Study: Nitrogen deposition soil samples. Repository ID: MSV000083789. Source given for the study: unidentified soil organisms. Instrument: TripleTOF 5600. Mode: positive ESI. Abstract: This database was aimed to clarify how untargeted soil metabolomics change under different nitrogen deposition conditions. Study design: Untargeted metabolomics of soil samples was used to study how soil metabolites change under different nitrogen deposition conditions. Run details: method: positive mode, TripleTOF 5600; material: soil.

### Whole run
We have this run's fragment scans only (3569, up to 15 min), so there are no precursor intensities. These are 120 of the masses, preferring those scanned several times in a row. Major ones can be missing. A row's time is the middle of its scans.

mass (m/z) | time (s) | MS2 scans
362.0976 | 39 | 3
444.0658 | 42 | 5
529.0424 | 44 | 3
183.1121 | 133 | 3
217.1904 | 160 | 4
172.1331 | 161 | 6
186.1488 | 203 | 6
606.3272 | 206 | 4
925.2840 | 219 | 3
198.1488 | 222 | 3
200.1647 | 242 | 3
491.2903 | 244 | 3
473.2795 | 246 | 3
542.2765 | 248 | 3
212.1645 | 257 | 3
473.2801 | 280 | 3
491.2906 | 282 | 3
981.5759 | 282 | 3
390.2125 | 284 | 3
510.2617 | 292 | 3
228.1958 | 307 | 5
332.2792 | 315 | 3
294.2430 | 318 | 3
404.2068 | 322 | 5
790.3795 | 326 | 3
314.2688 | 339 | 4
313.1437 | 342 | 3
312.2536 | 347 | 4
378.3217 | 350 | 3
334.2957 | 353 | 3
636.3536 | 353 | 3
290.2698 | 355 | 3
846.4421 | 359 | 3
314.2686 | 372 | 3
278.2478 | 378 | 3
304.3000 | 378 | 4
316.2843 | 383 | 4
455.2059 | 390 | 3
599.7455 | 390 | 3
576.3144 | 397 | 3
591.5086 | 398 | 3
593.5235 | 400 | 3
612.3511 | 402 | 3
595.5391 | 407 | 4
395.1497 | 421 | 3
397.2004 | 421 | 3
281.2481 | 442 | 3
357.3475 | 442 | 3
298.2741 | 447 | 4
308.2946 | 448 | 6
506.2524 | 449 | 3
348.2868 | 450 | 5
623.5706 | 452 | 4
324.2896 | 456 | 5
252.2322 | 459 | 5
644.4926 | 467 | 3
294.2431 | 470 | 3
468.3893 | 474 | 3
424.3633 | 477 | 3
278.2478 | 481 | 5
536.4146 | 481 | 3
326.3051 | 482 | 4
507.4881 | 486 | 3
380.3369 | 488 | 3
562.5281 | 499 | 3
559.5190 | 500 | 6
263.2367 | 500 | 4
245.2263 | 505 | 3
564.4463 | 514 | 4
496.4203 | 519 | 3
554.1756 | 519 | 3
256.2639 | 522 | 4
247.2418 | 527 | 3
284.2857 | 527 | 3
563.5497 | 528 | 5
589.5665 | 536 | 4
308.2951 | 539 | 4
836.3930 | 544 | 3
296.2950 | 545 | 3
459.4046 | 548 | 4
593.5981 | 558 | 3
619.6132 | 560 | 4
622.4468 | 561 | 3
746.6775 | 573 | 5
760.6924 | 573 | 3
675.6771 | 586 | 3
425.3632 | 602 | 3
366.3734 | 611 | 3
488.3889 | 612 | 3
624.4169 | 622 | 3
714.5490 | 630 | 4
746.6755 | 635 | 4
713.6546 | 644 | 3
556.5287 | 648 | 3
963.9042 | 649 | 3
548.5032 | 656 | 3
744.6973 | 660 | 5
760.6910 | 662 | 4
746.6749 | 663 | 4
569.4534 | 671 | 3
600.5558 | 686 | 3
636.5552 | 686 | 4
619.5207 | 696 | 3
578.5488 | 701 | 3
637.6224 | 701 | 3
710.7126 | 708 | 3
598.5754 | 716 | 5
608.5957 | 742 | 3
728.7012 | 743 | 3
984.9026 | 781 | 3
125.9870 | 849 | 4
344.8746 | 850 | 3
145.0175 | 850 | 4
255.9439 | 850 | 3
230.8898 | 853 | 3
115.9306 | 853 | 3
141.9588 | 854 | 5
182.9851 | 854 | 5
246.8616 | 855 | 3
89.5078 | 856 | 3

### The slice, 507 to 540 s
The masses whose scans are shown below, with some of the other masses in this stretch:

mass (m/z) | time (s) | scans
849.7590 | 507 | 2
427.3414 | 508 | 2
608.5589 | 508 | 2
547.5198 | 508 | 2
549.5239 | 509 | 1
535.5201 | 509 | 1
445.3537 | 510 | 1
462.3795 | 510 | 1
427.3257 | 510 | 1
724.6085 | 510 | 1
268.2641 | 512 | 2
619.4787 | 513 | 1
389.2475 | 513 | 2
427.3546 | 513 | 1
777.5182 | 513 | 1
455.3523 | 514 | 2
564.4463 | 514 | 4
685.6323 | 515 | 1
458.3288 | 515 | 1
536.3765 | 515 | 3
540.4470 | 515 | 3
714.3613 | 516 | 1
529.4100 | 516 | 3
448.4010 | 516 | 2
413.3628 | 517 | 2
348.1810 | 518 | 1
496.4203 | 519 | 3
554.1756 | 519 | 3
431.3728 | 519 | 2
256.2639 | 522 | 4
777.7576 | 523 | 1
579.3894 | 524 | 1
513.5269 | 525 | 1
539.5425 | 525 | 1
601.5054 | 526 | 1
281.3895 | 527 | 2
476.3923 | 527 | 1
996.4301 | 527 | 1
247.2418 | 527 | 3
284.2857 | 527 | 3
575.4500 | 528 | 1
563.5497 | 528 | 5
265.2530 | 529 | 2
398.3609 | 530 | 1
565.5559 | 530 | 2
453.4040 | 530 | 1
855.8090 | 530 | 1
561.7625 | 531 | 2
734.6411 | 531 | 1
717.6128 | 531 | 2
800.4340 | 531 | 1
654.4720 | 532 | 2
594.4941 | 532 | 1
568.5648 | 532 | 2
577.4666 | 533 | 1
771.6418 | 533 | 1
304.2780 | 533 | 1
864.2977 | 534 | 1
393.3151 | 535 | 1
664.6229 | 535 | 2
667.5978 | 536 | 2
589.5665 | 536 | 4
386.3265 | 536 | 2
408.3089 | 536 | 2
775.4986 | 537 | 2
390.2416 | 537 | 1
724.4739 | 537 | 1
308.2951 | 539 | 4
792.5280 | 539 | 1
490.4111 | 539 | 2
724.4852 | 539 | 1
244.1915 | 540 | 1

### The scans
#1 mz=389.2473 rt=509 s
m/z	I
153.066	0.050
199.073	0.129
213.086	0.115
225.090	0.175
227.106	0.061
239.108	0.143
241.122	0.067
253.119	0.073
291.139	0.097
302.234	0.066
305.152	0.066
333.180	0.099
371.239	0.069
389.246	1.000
Candidate ion formulas, none certain: C19H37N2O4S+ 0.49.

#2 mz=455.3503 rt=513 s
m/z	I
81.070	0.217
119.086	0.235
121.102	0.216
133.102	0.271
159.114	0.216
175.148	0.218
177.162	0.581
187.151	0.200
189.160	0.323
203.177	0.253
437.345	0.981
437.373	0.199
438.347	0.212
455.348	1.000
[M+H]+ of C30H46O3; best candidate, uncertain: Betulonic acid, C=C(C)C1CCC2(C(=O)O)CCC3(C)C(CCC4C5(C)CCC(=O)C(C)(C)C5CCC43C)C12. Class: Prenol lipids.
Annotated peaks: 455.348: C30H47O3+ precursor; 437.345: C30H45O2+; 203.177: C15H23+; 177.162: C13H21+; 175.148: C13H19+; 133.102: C10H13+; 121.102: C9H13+; 119.086: C9H11+; 81.070: C6H9+
Candidates, with the chance of each: Betulonic acid, C=C(C)C1CCC2(C(=O)O)CCC3(C)C(CCC4C5(C)CCC(=O)C(C)(C)C5CCC43C)C12 as [M+H]+ 0.50; 3-Hydroxy-11-ursen-28,13-olide, CC1CCC23CCC4(C)C5(C)CCC6C(C)(C)C(O)CCC6(C)C5C=CC4(OC2=O)C3C1C as [M+H]+ 0.05; 9(11)-Dehydroglycyrrhetic acid, CC1(C(=O)O)CCC2(C)CCC3(C)C(=CC=C4C5(C)CCC(O)C(C)(C)C5CCC43C)C2C1 as [M+H]+ 0.04; alphitolic acid, C=C(C)C1CCC2(C(=O)O)CCC3(C)C(CCC4C5(C)CC(O)C(O)C(C)(C)C5CCC43C)C12 as [M+H-H2O]+ 0.04; none of these 0.37

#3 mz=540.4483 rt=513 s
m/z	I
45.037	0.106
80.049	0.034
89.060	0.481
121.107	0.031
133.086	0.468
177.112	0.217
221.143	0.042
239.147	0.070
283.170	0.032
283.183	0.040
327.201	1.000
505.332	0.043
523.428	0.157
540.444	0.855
Likely formula C28H58O8 ([M+NH4]+, ion C28H62NO8+).
Annotated peaks: 540.444: C28H62NO8+ precursor; 327.201: C14H31O8+; 239.147: C10H23O6+
Candidates for C28H58O8 [M+NH4]+, with the chance of each: CCCCCCCCCCCCCCOCCOCCOCCOCCOCCOCCOCCO 0.26; CCCCCCCCCCCCC(C)OCCOCCOCCOCCOCCOCCOCCO (in silico) 0.06; none of these 0.68

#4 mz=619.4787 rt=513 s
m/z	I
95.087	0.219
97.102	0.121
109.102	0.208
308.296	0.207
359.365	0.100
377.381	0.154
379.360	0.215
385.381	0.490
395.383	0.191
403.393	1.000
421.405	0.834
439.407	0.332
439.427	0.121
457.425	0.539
Likely formula C34H66O9 ([M+H]+, ion C34H67O9+). Class: Fatty Acyls.
Annotated peaks: 457.425: C28H57O4+; 439.427: C32H55+; 421.405: C28H53O2+; 379.360: C25H47O2+; 377.381: C26H49O+; 109.102: C8H13+; 97.102: C7H13+; 95.087: C7H11+
Candidates for C34H66O9 [M+H]+, with the chance of each: 1-(O-glucopyranosyl)-3-keto-(1,25R,27R)-octacosanetriol, CC(O)CC(O)CCCCCCCCCCCCCCCCCCCCCC(=O)CCOC1OC(CO)C(O)C(O)C1O 0.15; none of these 0.85

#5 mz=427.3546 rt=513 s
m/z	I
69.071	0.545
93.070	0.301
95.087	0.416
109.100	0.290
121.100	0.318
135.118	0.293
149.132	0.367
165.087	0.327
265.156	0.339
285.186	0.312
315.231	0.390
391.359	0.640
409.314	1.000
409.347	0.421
Fragments with one fitting formula: 135.118 C10H15+, 95.087 C7H11+, 93.070 C7H9+, 69.071 C5H9+.

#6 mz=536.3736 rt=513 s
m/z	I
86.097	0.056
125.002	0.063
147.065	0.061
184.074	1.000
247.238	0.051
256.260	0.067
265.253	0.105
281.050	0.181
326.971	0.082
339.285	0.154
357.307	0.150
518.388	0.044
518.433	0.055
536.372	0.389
Best ion formula, uncertain: C27H55NO7P+.
Annotated peaks: 536.372: C27H55NO7P+ precursor; 339.285: C21H39O3+; 265.253: C18H33O+; 256.260: C16H34NO+; 147.065: C6H11O4+; 86.097: C5H12N+

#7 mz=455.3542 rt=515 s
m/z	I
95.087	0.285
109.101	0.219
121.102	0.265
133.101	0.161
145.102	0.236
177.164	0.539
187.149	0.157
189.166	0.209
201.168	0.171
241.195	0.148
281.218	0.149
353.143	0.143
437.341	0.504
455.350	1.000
Ion formula C30H47O3+; adduct and structure open. Class: Prenol lipids.
Annotated peaks: 455.350: C30H47O3+ precursor; 437.341: C30H45O2+; 241.195: C18H25+; 187.149: C14H19+; 177.164: C13H21+; 145.102: C11H13+; 133.101: C10H13+; 121.102: C9H13+; 109.101: C8H13+; 95.087: C7H11+
Candidates for C30H46O3 [M+H]+, with the chance of each: Betulonic acid, C=C(C)C1CCC2(C(=O)O)CCC3(C)C(CCC4C5(C)CCC(=O)C(C)(C)C5CCC43C)C12 0.14; none of these 0.86

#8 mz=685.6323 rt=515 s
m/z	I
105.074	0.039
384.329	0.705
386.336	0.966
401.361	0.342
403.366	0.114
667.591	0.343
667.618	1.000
Likely formula C44H80N2O3 ([M+H]+, ion C44H81N2O3+). Class: Fatty Acyls.
Annotated peaks: 667.618: C44H79N2O2+; 403.366: C26H47N2O+; 384.329: C26H42NO+
Candidates for C44H80N2O3 [M+H]+, with the chance of each: CCCCCCCCCCCCCCCCCC(=O)NCc1cccc(CNC(=O)CCCCCCCCCCC(O)CCCCCC)c1 0.22; CCCCCCCCCCCCCCCCCC(=O)NCc1cccc(CNC(=O)CCCCCCCCCCCCCCCCCO)c1 (in silico) 0.03; none of these 0.75

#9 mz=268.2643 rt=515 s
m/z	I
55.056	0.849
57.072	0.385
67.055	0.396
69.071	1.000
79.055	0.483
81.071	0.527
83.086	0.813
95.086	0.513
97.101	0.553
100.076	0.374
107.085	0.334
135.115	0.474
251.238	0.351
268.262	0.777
Ion formula C17H34NO+; adduct and structure open. Class: Fatty Acyls.
Annotated peaks: 268.262: C17H34NO+ precursor; 251.238: C17H31O+; 107.085: C8H11+; 100.076: C5H10NO+; 97.101: C7H13+; 95.086: C7H11+; 83.086: C6H11+; 81.071: C6H9+; 79.055: C6H7+; 69.071: C5H9+; 67.055: C5H7+

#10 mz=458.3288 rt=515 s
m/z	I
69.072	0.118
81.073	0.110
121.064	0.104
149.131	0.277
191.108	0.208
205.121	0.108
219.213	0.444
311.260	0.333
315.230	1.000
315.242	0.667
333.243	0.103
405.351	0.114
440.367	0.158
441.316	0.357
Unknown.

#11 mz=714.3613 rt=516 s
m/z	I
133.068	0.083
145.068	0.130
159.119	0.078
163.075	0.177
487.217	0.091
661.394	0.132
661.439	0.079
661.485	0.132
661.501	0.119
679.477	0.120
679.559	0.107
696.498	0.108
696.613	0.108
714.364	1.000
No annotation.

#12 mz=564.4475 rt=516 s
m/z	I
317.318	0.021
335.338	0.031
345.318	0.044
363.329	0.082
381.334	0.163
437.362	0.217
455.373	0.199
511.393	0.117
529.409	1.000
Likely formula C30H58O8 ([M+NH4]+, ion C30H62NO8+). Class: Glycerolipids.
Annotated peaks: 529.409: C30H57O7+; 455.373: C27H51O5+; 437.362: C27H49O4+
Candidates for C30H58O8 [M+NH4]+, with the chance of each: bis(2,3-dihydroxypropyl) tetracosanedioate, O=C(CCCCCCCCCCCCCCCCCCCCCCC(=O)OCC(O)CO)OCC(O)CO 0.49; O=C(CCCCCCCCCCCCCCCCCCCCCCC(=O)OC(CO)CO)OC(CO)CO (in silico) 0.03; none of these 0.48

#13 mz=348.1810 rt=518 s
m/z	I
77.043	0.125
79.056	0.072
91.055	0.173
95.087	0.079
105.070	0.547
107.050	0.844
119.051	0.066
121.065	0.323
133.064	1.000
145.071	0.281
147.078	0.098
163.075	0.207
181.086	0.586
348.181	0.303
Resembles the [M+H]+ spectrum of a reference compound (CC(NCCc1ccc(OCC(=O)O)cc1)C(O)c1ccc(O)cc1, m/z 346.1649); the precursor differs by +H2. So [M+H]+ of C19H25NO5. The scaffold is a hypothesis.
Annotated peaks: 348.181: C19H26NO5+ precursor; 181.086: C10H13O3+; 133.064: C9H9O+; 121.065: C8H9O+; 107.050: C7H7O+; 105.070: C8H9+; 91.055: C7H7+

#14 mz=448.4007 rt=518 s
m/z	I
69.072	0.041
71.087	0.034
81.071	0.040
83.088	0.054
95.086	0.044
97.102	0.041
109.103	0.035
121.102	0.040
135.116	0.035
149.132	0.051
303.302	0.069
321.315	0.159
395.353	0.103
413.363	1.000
Tentatively the lipid MG 22:0;O (C25H50O5, [M+NH4]+).
Annotated peaks: 413.363: C25H49O4+; 395.353: C25H47O3+; 321.315: C22H41O+; 303.302: C22H39+; 149.132: C11H17+; 121.102: C9H13+; 97.102: C7H13+; 95.086: C7H11+

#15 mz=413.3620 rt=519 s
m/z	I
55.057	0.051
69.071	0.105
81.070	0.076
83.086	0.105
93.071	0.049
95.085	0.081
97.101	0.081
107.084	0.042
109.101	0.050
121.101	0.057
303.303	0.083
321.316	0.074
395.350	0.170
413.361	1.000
Elutes with scan 14, and together they fit one molecule, C25H50O5, as [M+NH4]+ there and [M+H-H2O]+ here. That would make the ion C25H49O4+.
Annotated peaks: 413.361: C25H49O4+ precursor; 395.350: C25H47O3+; 321.316: C22H41O+; 303.303: C22H39+; 121.101: C9H13+; 109.101: C8H13+; 107.084: C8H11+; 97.101: C7H13+; 95.085: C7H11+; 93.071: C7H9+; 83.086: C6H11+; 81.070: C6H9+; 69.071: C5H9+

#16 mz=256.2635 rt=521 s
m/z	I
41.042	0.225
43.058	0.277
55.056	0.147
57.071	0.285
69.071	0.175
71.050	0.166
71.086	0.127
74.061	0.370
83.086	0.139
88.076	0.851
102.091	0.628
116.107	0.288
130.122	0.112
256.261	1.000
Formula C16H33NO, ion [M+H]+. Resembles Palmitamide (CCCCCCCCCCCCCCCC(N)=O) but not peak for peak; possibly an isomer. Shorthand FA 16:0 amide. Branching and double-bond position are not determined by this spectrum. Class: Lipids and lipid-like molecules / Fatty Acyls.
Annotated peaks: 256.261: C16H34NO+ precursor; 130.122: C7H16NO+; 116.107: C6H14NO+; 102.091: C5H12NO+; 88.076: C4H10NO+; 83.086: C6H11+; 74.061: C3H8NO+; 71.086: C5H11+; 71.050: C4H7O+; 69.071: C5H9+; 57.071: C4H9+

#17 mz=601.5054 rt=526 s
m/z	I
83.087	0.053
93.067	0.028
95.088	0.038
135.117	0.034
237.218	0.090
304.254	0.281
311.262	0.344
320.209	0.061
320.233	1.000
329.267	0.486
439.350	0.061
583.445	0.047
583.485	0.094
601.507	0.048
Ion formula C36H70KN2O2+; adduct and structure open. This ion alone may not settle the call.
Annotated peaks: 601.507: C36H70KN2O2+ precursor; 320.233: C18H35KNO+

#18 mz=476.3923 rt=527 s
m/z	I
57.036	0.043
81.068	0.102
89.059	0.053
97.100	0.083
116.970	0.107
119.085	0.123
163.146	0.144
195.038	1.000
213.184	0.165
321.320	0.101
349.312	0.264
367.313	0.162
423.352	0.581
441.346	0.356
Fragments with one fitting formula: 97.100 C7H13+, 89.059 C4H9O2+.

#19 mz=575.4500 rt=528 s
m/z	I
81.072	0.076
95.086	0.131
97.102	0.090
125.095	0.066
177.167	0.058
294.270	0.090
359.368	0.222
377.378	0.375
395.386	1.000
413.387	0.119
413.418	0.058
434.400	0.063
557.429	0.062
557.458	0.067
Likely formula C32H62O8 ([M+H]+, ion C32H63O8+). Class: Fatty Acyls.
Annotated peaks: 413.418: C30H53+; 395.386: C26H51O2+; 377.378: C26H49O+; 125.095: C8H13O+; 97.102: C7H13+; 95.086: C7H11+
Candidates for C32H62O8 [M+H]+, with the chance of each: 1-(O-Glucopyranosyl)-3-keto-25R-hexacosanol, CC(O)CCCCCCCCCCCCCCCCCCCCCC(=O)CCOC1OC(CO)C(O)C(O)C1O 0.32; none of these 0.68

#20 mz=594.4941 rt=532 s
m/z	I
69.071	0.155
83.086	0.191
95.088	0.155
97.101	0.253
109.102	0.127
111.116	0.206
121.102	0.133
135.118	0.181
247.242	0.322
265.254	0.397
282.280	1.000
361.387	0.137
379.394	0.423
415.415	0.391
Ion formula C32H68NO8+; adduct and structure open.
Annotated peaks: 415.415: C26H55O3+; 282.280: C18H36NO+; 265.254: C18H33O+; 247.242: C18H31+; 135.118: C10H15+; 121.102: C9H13+; 111.116: C8H15+; 109.102: C8H13+; 97.101: C7H13+; 83.086: C6H11+; 69.071: C5H9+

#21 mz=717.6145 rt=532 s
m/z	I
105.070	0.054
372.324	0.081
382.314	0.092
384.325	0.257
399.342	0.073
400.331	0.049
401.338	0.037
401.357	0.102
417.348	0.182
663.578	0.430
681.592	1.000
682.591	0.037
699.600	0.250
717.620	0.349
Likely formula C44H80N2O5 ([M+H]+, ion C44H81N2O5+).
Annotated peaks: 717.620: C44H81N2O5+ precursor; 699.600: C44H79N2O4+; 681.592: C44H77N2O3+; 663.578: C44H75N2O2+; 417.348: C26H45N2O2+; 384.325: C26H42NO+; 382.314: C26H40NO+; 372.324: C25H42NO+; 105.070: C8H9+

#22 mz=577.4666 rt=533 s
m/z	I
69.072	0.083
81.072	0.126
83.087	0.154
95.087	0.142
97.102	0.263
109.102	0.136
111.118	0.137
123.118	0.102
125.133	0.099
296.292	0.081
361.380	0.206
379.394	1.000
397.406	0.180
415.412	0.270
C32H64O8, [M+H]+: CC(O)CCCCCCCCCCCCCCCCCCCCCC(O)CCOC1OC(CO)C(O)C(O)C1O or an isomer (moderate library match). Chain isomers are possible. Class: Fatty Acyls.
Annotated peaks: 397.406: C26H53O2+; 379.394: C26H51O+; 125.133: C9H17+; 123.118: C9H15+; 111.118: C8H15+; 109.102: C8H13+; 97.102: C7H13+; 95.087: C7H11+

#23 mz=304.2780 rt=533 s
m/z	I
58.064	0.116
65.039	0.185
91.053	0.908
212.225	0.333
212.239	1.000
Fragments with one fitting formula: 65.039 C5H5+, 58.064 C3H8N+. Candidate ion formulas, none certain: C19H34N3+ 0.09.

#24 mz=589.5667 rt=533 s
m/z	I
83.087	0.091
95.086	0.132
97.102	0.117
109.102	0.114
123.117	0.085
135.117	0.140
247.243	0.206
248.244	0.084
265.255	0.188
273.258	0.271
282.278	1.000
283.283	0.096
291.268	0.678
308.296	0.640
Best ion formula, uncertain: C38H73N2O2+.
Annotated peaks: 308.296: C20H38NO+; 291.268: C20H35O+; 282.278: C18H36NO+; 273.258: C20H33+; 265.255: C18H33O+; 247.243: C18H31+; 135.117: C10H15+; 123.117: C9H15+; 109.102: C8H13+; 97.102: C7H13+; 95.086: C7H11+

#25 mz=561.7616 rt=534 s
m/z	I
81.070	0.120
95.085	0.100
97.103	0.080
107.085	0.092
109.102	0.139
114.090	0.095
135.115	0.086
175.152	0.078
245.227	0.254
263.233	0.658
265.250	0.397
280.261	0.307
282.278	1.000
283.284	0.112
Fragments with one fitting formula: 109.102 C8H13+, 81.070 C6H9+.

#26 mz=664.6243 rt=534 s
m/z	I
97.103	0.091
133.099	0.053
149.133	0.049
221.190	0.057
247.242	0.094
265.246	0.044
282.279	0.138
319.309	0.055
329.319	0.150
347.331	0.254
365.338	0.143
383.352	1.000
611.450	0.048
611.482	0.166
Candidate ion formulas, none certain: C42H82NO4+ 0.71. If C42H82NO4+: peaks explained: 383.352 C24H47O3+, 365.338 C24H45O2+, 347.331 C24H43O+, 329.319 C24H41+, 282.279 C18H36NO+, 247.242 C18H31+, 221.190 C15H25O+, 149.133 C11H17+.

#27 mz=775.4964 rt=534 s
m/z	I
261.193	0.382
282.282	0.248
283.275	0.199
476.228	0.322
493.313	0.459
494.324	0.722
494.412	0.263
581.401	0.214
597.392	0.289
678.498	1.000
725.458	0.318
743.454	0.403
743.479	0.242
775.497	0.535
Unassigned.

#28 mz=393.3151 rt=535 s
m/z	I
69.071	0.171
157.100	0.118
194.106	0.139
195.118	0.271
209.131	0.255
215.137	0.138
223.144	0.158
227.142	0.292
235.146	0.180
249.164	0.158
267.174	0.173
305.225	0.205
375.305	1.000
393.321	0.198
Best ion formula, uncertain: C28H41O+.
Annotated peaks: 375.305: C28H39+; 305.225: C23H29+; 267.174: C19H23O+; 249.164: C19H21+; 235.146: C18H19+; 227.142: C16H19O+; 209.131: C16H17+; 195.118: C15H15+; 157.100: C12H13+; 69.071: C5H9+

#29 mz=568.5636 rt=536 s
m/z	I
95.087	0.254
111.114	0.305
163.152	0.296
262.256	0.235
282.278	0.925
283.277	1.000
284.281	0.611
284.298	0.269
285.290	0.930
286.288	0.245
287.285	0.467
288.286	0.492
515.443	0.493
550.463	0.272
No annotation.

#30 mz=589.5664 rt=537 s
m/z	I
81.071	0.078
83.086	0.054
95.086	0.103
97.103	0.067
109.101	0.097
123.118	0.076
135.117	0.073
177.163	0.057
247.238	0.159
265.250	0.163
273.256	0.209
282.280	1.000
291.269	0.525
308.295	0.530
Likely formula C38H72N2O2 ([M+H]+, ion C38H73N2O2+).
Annotated peaks: 308.295: C20H38NO+; 291.269: C20H35O+; 282.280: C18H36NO+; 265.250: C18H33O+; 247.238: C13H31N2O2+; 177.163: C13H21+; 135.117: C10H15+; 123.118: C9H15+; 109.101: C8H13+; 97.103: C7H13+; 95.086: C7H11+; 83.086: C6H11+; 81.071: C6H9+

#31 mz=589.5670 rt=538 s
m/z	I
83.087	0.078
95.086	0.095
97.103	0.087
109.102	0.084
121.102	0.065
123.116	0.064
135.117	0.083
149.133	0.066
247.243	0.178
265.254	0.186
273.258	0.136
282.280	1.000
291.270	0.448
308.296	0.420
Likely formula C38H72N2O2 ([M+H]+, ion C38H73N2O2+).
Annotated peaks: 308.296: C20H38NO+; 291.270: C20H35O+; 282.280: C18H36NO+; 273.258: C20H33+; 265.254: C18H33O+; 247.243: C18H31+; 149.133: C11H17+; 135.117: C10H15+; 123.116: C9H15+; 121.102: C9H13+; 109.102: C8H13+; 97.103: C7H13+; 95.086: C7H11+; 83.087: C6H11+

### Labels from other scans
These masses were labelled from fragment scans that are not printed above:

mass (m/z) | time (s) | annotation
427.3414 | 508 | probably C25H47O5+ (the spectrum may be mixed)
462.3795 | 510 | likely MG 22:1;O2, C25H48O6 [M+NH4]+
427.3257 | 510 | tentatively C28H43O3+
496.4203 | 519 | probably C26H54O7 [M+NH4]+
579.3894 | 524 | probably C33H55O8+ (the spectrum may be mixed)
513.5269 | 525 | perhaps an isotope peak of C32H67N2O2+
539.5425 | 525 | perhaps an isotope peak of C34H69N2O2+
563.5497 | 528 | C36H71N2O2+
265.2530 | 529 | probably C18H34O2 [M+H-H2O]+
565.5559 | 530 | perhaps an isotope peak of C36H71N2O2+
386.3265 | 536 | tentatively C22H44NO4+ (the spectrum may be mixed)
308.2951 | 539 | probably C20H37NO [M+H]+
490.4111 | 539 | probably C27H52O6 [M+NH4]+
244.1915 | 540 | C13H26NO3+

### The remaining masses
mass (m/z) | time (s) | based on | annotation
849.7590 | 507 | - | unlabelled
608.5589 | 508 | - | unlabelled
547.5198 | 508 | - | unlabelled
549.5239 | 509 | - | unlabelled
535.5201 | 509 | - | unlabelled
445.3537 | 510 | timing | probably [M+H]+ of the molecule that gives 462.3795 (likely MG 22:1;O2)
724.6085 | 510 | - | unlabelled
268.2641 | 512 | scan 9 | C17H34NO+
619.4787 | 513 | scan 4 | probably C34H66O9 [M+H]+
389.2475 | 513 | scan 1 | unlabelled
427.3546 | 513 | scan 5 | unlabelled
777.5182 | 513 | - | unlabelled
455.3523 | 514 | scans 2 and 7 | tentatively Betulonic acid, C30H46O3 [M+H]+
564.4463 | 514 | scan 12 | probably C30H58O8 [M+NH4]+
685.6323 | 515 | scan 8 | probably C44H80N2O3 [M+H]+
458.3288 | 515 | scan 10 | unlabelled
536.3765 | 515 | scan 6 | tentatively C27H55NO7P+
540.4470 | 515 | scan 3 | probably C28H58O8 [M+NH4]+
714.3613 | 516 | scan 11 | unlabelled
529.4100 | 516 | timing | probably [M+H-H2O]+ of the molecule that gives 564.4463 (C30H58O8)
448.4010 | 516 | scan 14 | tentatively MG 22:0;O, C25H50O5 [M+NH4]+
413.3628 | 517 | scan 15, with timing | probably [M+H-H2O]+ of the molecule that gives 448.4010 (tentatively MG 22:0;O)
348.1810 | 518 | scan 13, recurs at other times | probably C19H25NO5 [M+H]+ (perhaps background, or a peak's tail)
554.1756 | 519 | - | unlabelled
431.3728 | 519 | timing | probably [M+H]+ of the molecule that gives 448.4010 (tentatively MG 22:0;O)
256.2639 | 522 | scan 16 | tentatively Palmitamide or an isomer, C16H33NO [M+H]+, usually a lab contaminant
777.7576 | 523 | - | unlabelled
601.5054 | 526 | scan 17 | probably C36H70KN2O2+
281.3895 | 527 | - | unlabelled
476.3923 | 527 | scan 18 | unlabelled
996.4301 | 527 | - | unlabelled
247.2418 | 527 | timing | probably [M+H-2H2O]+ of the molecule that gives 265.2530 (C18H34O2)
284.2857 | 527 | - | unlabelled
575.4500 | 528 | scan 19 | probably C32H62O8 [M+H]+
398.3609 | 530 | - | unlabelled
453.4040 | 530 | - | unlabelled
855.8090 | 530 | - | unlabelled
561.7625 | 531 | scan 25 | unlabelled
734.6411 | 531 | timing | probably [M+NH4]+ of the molecule that gives 717.6128 (C44H80N2O5)
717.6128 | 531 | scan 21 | probably C44H80N2O5 [M+H]+
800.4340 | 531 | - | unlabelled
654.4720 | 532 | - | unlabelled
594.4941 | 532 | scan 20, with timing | probably [M+NH4]+ of the molecule that gives 577.4666 (C32H64O8)
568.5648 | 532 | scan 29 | unlabelled
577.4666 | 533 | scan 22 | tentatively CC(O)CCCCCCCCCCCCCCCCCCCCCC(O)CCOC1OC(CO)C(O)C(O)C1O or an isomer, C32H64O8 [M+H]+
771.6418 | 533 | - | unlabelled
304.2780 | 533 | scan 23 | unlabelled
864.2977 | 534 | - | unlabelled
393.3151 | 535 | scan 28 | tentatively C28H41O+
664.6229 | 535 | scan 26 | unlabelled
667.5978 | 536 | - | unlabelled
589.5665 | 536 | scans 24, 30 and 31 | probably C38H72N2O2 [M+H]+
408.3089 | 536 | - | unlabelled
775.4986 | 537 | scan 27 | unlabelled
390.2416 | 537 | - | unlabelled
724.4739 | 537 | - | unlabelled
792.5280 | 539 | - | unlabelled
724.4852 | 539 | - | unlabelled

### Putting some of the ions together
- At 510 s, 2 masses probably come from one molecule, likely MG 22:1;O2 (C25H48O6): 462.3795 [M+NH4]+ and 445.3537 [M+H]+.
- At 514 s, 2 masses probably come from one molecule, C30H58O8: 564.4463 [M+NH4]+ and 529.4100 [M+H-H2O]+.
- At 516 s, 3 masses probably come from one molecule, tentatively MG 22:0;O (C25H50O5): 448.4010 [M+NH4]+, 431.3728 [M+H]+ and 413.3628 [M+H-H2O]+.
- At 529 s, 2 masses probably come from one molecule, C18H34O2: 265.2530 [M+H-H2O]+ and 247.2418 [M+H-2H2O]+.
- At 531 s, 2 masses probably come from one molecule, C44H80N2O5: 717.6128 [M+H]+ and 734.6411 [M+NH4]+.
- At 533 s, 2 masses probably come from one molecule, tentatively CC(O)CCCCCCCCCCCCCCCCCCCCCC(O)CCOC1OC(CO)C(O)C(O)C1O or an isomer (C32H64O8): 577.4666 [M+H]+ and 594.4941 [M+NH4]+.